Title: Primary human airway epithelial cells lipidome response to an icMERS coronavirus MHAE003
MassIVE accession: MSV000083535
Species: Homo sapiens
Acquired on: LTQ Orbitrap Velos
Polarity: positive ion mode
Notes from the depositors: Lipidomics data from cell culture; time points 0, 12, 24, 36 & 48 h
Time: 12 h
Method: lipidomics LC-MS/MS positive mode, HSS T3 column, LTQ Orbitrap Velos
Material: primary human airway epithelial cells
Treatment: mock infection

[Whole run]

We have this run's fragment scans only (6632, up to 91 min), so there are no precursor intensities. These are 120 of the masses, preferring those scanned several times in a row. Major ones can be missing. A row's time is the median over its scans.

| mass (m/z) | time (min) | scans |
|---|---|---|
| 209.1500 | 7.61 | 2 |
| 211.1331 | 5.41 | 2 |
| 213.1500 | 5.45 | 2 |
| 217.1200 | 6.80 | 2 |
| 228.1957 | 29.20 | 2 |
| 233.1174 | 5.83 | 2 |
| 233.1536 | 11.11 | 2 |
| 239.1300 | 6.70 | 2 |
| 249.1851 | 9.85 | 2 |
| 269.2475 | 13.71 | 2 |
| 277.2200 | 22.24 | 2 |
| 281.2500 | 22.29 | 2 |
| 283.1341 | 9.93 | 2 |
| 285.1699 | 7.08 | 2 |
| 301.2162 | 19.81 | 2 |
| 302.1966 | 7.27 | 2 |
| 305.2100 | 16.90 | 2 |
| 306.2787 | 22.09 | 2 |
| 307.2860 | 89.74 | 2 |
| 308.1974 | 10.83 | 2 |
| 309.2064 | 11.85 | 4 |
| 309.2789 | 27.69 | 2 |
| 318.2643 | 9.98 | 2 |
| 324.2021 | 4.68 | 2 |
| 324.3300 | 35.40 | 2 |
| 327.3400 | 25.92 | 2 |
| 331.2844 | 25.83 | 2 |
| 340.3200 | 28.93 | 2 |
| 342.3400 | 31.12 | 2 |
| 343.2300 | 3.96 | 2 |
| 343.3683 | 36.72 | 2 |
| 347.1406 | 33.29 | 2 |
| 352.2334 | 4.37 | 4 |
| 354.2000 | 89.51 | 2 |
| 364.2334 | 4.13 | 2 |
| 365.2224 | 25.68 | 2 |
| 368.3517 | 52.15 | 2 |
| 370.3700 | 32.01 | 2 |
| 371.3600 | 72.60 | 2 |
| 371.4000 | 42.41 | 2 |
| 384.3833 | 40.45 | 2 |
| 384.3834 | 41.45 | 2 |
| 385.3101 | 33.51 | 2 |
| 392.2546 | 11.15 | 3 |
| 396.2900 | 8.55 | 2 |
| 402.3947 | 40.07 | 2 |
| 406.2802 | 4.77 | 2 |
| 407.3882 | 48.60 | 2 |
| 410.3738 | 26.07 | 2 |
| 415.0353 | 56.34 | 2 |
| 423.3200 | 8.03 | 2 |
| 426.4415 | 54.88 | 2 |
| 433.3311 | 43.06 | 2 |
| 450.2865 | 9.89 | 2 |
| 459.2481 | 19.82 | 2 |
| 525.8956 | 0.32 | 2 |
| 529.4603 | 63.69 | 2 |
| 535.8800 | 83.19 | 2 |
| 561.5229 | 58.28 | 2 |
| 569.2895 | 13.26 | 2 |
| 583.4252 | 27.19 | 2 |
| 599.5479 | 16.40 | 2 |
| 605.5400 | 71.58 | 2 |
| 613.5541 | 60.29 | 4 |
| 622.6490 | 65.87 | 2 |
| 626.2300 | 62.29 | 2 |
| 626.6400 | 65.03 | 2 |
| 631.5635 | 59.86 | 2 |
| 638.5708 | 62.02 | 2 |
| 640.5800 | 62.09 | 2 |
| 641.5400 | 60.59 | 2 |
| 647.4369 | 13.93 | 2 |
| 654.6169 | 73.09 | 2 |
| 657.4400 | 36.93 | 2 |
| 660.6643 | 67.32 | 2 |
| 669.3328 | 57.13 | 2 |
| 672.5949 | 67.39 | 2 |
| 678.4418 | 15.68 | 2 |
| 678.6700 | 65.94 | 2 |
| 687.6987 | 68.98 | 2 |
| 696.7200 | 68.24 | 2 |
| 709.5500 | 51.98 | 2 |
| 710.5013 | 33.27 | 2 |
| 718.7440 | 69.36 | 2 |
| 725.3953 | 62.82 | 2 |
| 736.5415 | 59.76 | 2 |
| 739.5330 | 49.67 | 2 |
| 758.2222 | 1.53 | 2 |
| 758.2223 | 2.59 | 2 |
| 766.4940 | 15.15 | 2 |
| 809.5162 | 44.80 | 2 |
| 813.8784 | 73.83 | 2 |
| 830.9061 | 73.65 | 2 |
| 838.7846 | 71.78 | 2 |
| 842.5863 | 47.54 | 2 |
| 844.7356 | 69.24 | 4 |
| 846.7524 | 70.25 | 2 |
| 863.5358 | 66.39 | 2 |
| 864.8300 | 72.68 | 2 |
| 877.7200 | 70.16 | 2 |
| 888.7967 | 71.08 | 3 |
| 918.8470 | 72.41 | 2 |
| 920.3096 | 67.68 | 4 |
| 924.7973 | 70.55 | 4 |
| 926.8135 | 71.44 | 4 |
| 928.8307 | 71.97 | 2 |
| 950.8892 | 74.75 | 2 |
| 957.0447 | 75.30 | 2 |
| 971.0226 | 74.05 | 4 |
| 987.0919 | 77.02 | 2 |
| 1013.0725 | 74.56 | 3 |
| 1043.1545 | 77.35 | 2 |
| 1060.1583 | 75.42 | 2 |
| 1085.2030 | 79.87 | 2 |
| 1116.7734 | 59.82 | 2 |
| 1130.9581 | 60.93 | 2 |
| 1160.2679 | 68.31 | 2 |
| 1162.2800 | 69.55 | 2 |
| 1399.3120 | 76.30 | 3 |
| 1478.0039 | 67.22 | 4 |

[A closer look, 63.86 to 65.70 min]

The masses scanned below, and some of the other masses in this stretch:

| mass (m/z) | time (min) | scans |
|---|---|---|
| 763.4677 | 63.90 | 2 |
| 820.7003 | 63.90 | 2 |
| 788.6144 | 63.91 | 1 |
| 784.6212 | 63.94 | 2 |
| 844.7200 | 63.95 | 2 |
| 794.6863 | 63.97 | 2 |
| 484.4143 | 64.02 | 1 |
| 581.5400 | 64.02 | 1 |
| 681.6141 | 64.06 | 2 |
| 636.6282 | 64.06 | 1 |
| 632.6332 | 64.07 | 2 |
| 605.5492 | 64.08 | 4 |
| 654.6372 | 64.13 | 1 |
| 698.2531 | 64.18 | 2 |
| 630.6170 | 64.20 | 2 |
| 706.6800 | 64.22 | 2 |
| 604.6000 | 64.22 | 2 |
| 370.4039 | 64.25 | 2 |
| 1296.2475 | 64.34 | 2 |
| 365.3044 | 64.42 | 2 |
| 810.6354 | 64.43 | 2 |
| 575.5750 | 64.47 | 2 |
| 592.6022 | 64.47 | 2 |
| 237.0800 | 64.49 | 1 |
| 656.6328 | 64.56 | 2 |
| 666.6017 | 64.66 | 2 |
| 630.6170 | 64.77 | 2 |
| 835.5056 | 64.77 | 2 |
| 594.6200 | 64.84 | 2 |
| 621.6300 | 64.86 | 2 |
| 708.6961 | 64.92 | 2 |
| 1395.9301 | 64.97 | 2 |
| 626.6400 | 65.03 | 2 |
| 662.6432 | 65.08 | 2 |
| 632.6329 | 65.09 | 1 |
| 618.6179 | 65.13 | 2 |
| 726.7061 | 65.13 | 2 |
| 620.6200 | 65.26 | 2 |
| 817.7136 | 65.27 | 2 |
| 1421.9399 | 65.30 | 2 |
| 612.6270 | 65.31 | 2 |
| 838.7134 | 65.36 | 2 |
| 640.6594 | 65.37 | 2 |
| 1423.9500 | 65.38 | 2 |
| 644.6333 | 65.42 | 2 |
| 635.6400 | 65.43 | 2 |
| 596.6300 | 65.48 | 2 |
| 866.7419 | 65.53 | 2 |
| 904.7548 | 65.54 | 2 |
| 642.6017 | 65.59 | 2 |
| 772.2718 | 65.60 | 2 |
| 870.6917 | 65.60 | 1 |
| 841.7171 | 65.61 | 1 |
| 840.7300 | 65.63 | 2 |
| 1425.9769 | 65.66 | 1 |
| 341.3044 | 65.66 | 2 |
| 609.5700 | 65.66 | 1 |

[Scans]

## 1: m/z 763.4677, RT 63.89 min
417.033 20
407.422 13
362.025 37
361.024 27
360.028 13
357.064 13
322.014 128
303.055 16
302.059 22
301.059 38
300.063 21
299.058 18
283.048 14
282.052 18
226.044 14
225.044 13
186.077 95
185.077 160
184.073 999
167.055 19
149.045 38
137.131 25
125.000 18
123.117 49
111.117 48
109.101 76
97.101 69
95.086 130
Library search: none. Formula: undetermined. Small ions: 109.101 C8H13+, 97.101 C7H13+, 95.086 C7H11+.

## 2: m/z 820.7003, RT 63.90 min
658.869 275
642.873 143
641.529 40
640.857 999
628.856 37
Ion formula C50H94NO7+; adduct and structure open. A better scan would help confirm this. Much of the strong signal is not assigned to this ion.

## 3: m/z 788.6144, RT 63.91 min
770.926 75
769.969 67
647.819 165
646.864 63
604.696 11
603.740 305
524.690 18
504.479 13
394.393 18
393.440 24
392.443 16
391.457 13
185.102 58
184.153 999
Tentative composition C44H87NO8P+. Much of the strong signal is not assigned to this ion.

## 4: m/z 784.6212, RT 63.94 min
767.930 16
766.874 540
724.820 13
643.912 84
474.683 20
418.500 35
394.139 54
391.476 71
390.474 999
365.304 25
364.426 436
Tentative composition C45H87NO7P+. Much of the strong signal is not assigned to this ion.

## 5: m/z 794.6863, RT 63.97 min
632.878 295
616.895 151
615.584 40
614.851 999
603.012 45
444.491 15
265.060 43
Ion formula C48H92NO7+; adduct and structure open. A better scan would help confirm this. Much of the strong signal is not assigned to this ion.

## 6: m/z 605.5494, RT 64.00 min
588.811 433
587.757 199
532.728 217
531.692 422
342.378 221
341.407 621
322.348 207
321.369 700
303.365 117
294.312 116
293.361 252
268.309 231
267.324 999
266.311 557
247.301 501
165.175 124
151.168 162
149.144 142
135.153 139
Ion formula C39H73O4+; adduct and structure open. A better scan would help confirm this.

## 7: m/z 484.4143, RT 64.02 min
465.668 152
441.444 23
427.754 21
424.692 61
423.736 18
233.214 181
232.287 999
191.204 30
Tentative composition C32H54NO2+. A better scan would help confirm this.

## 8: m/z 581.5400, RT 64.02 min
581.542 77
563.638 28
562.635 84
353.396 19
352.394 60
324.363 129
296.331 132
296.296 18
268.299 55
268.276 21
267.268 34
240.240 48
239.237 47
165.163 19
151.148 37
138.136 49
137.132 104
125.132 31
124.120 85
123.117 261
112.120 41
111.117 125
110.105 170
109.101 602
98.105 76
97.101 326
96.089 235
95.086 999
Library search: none. Candidate ion formulas, none certain: C39H69N2O+ 0.11. Small ions: 137.132 C10H17+, 123.117 C9H15+, 111.117 C8H15+, 109.101 C8H13+, 97.101 C7H13+, 95.086 C7H11+.

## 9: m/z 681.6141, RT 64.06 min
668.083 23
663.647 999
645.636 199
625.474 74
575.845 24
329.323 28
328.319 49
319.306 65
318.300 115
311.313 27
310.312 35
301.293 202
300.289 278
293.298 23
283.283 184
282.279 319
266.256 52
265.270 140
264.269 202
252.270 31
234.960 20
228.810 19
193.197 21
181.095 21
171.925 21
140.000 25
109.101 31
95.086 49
Tentative composition C41H81N2O5+. Another ion of the same compound would help confirm this. Much of the strong signal is not assigned to this ion.

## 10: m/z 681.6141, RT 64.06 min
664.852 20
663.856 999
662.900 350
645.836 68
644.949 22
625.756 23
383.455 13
Tentative composition C41H81N2O5+. Another ion of the same compound would help confirm this. Much of the strong signal is not assigned to this ion.

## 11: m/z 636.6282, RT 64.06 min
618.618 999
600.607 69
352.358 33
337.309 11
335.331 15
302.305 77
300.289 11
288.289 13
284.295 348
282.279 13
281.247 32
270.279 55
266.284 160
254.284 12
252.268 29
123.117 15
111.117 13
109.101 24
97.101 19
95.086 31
Tentatively the lipid Cer 41:1;O2 (C41H81NO3, [M+H]+).
Fragment ions: 618.618 = C41H80NO2+ (H2O lost) | 600.607 = C41H78NO+ (2 H2O lost) | 302.305 = C18H40NO2+ | 284.295 = C18H38NO+ | 270.279 = C17H36NO+ | 266.284 = C18H36N+

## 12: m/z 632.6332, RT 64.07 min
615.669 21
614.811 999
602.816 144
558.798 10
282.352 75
Ion formula C42H82NO2+; adduct and structure open. A better scan would help confirm this. Much of the strong signal is not assigned to this ion.

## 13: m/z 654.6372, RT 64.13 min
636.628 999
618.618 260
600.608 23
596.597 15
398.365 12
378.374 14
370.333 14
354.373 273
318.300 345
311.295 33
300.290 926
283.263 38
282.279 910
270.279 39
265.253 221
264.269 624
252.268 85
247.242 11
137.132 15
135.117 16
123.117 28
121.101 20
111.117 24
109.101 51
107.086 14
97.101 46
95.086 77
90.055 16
Probably Cer 41:0;O3, C41H83NO4, as [M+H]+.
Fragment ions: 636.628 = C41H82NO3+ (H2O lost) | 618.618 = C41H80NO2+ (2 H2O lost) | 354.373 = C23H48NO+ | 318.300 = C18H40NO3+ | 300.290 = C18H38NO2+ | 282.279 = C18H36NO+ | 265.253 = C18H33O+ | 264.269 = C18H34N+ | 252.268 = C17H34N+ | 109.101 = C8H13+ | 97.101 = C7H13+ | 95.086 = C7H11+

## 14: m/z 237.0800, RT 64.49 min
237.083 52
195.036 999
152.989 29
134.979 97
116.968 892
Likely inorganic or metal-containing ion.

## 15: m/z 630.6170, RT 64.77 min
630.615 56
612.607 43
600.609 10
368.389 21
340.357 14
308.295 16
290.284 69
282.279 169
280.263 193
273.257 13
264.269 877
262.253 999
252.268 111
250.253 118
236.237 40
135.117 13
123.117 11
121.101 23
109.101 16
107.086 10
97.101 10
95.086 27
Fragments are those of a ceramide. Mass fits Cer 42:2;O2, C42H81NO3, as [M+H-H2O]+. Sum composition; the individual chains are not resolved.
Fragment ions: 630.615 = precursor | 612.607 = C42H78NO+ (H2O lost) | 290.284 = C20H36N+ | 282.279 = C18H36NO+ | 280.263 = C18H34NO+ | 264.269 = C18H34N+ | 262.253 = C18H32N+ | 252.268 = C17H34N+ | 250.253 = C17H32N+

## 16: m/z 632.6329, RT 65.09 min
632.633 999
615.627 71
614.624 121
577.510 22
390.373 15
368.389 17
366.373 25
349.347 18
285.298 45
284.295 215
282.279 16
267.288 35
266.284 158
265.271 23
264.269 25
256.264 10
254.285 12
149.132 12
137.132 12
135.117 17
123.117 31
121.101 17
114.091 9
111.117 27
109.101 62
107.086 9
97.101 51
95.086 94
Ion formula C42H82NO2+; adduct and structure open.
Fragment ions: 632.633 = precursor | 614.624 = C42H80NO+ (H2O lost) | 390.373 = C26H48NO+ | 368.389 = C24H50NO+ | 366.373 = C24H48NO+ | 349.347 = C24H45O+ | 284.295 = C18H38NO+ | 282.279 = C18H36NO+ | 266.284 = C18H36N+ | 264.269 = C18H34N+ | 256.264 = C16H34NO+ | 254.285 = C17H36N+ | 149.132 = C11H17+ | 137.132 = C10H17+ | 135.117 = C10H15+ | 123.117 = C9H15+ | 121.101 = C9H13+ | 114.091 = C6H12NO+ | 111.117 = C8H15+ | 109.101 = C8H13+ | 107.086 = C8H11+ | 97.101 = C7H13+ | 95.086 = C7H11+

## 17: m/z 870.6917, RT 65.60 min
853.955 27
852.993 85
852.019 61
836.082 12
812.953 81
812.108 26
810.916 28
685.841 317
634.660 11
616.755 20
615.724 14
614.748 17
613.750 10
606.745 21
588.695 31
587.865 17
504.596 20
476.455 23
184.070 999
Tentative composition C50H97NO8P+.

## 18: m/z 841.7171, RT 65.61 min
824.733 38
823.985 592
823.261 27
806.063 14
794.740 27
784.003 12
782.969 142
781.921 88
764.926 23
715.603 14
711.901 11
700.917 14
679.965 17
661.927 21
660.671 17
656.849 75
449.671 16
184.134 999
Tentatively the lipid SM 44:2;O2 (C49H97N2O6P, [M+H]+). A better scan would help confirm this.
Fragment ions: 184.134 = C10H18NO2+

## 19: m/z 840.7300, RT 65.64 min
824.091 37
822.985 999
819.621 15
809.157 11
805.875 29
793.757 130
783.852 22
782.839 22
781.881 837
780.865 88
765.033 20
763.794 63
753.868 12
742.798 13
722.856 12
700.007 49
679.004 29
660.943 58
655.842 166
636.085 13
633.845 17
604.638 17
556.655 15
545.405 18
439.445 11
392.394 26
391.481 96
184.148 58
Tentative composition C50H98NO8+. A better scan would help confirm this. Much of the strong signal is not assigned to this ion.

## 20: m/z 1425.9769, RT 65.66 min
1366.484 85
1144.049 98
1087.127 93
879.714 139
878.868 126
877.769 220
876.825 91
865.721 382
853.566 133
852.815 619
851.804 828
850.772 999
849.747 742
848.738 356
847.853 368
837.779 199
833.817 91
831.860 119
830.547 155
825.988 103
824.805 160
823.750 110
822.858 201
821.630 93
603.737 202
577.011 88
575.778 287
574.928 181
Tentative composition C77H144NaO17P2+. A better scan would help confirm this. Much of the strong signal is not assigned to this ion.

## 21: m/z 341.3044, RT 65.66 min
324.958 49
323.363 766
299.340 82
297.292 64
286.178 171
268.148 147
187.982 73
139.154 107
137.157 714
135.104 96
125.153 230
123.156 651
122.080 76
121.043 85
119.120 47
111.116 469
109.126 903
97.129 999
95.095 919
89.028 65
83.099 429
Ion formula C21H41O3+; adduct and structure open. A better scan would help confirm this. Much of the strong signal is not assigned to this ion.

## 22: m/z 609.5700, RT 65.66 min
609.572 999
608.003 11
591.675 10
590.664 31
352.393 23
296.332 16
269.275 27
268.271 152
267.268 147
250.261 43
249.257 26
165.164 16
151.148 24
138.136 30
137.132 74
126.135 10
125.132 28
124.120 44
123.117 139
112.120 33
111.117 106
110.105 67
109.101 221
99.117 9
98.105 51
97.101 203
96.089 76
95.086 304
Tentative composition C39H75O4+. What was isolated is the M+2 isotope of that ion.

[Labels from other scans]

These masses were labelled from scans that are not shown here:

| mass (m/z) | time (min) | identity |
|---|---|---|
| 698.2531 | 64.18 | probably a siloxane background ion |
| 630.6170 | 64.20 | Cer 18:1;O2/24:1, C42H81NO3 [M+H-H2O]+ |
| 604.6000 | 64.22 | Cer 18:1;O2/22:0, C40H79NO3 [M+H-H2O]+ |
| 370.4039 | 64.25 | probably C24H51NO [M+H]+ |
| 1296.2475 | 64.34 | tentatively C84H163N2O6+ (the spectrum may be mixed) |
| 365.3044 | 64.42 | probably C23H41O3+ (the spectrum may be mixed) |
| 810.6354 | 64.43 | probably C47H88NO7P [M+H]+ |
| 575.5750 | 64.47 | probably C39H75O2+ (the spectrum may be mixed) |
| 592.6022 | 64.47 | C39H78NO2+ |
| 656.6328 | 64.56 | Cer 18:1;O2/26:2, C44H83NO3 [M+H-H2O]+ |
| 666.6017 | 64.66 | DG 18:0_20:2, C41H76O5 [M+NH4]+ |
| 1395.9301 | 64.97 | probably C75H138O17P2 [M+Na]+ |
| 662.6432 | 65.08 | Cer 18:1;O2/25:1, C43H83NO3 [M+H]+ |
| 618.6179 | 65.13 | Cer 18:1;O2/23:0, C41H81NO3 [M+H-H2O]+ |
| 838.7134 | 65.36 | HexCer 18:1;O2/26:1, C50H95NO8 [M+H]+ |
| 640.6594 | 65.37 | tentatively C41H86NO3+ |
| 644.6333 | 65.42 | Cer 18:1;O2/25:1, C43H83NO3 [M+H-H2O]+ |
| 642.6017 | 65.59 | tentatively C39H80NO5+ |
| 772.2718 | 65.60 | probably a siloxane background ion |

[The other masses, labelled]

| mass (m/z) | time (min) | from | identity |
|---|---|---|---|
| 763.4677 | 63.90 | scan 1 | unlabelled |
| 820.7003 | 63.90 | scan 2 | probably C50H94NO7+ (the spectrum may be mixed) |
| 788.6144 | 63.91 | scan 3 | tentatively C44H87NO8P+ (the spectrum may be mixed) |
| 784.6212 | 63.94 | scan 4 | tentatively C45H87NO7P+ (the spectrum may be mixed) |
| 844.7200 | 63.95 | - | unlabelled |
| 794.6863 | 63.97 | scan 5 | probably C48H92NO7+ (the spectrum may be mixed) |
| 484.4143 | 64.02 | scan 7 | tentatively C32H54NO2+ |
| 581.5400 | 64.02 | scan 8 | unlabelled |
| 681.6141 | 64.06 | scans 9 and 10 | tentatively C41H81N2O5+ (the spectrum may be mixed) |
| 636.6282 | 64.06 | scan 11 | tentatively Cer 41:1;O2, C41H81NO3 [M+H]+ |
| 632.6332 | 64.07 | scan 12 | probably C42H82NO2+ (the spectrum may be mixed) |
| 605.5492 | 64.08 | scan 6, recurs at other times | probably C39H73O4+ (perhaps background, or a peak's tail) |
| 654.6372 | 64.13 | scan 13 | likely Cer 41:0;O3, C41H83NO4 [M+H]+ |
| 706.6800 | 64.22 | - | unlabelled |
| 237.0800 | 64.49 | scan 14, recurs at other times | probably an inorganic or metal-containing ion (perhaps background, or a peak's tail) |
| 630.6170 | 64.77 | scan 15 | Cer 42:2;O2, C42H81NO3 [M+H-H2O]+ |
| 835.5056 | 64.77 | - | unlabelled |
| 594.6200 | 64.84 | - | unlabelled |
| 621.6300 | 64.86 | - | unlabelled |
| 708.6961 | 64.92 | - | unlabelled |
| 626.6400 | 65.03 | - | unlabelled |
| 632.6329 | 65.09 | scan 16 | C42H82NO2+ |
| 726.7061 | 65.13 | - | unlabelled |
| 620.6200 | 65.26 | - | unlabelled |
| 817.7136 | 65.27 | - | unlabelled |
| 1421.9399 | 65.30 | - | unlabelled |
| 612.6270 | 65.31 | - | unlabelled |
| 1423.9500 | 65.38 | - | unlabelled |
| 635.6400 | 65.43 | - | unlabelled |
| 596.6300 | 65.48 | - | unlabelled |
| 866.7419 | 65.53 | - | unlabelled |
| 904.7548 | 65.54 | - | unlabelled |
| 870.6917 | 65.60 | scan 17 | tentatively C50H97NO8P+ |
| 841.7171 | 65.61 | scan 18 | tentatively SM 44:2;O2, C49H97N2O6P [M+H]+ |
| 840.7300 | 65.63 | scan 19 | tentatively C50H98NO8+ (the spectrum may be mixed) |
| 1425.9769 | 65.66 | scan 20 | tentatively C77H144NaO17P2+ (the spectrum may be mixed) |
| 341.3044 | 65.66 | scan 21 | probably C21H41O3+ (the spectrum may be mixed) |
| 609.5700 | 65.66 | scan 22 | perhaps an isotope peak of C39H75O4+ |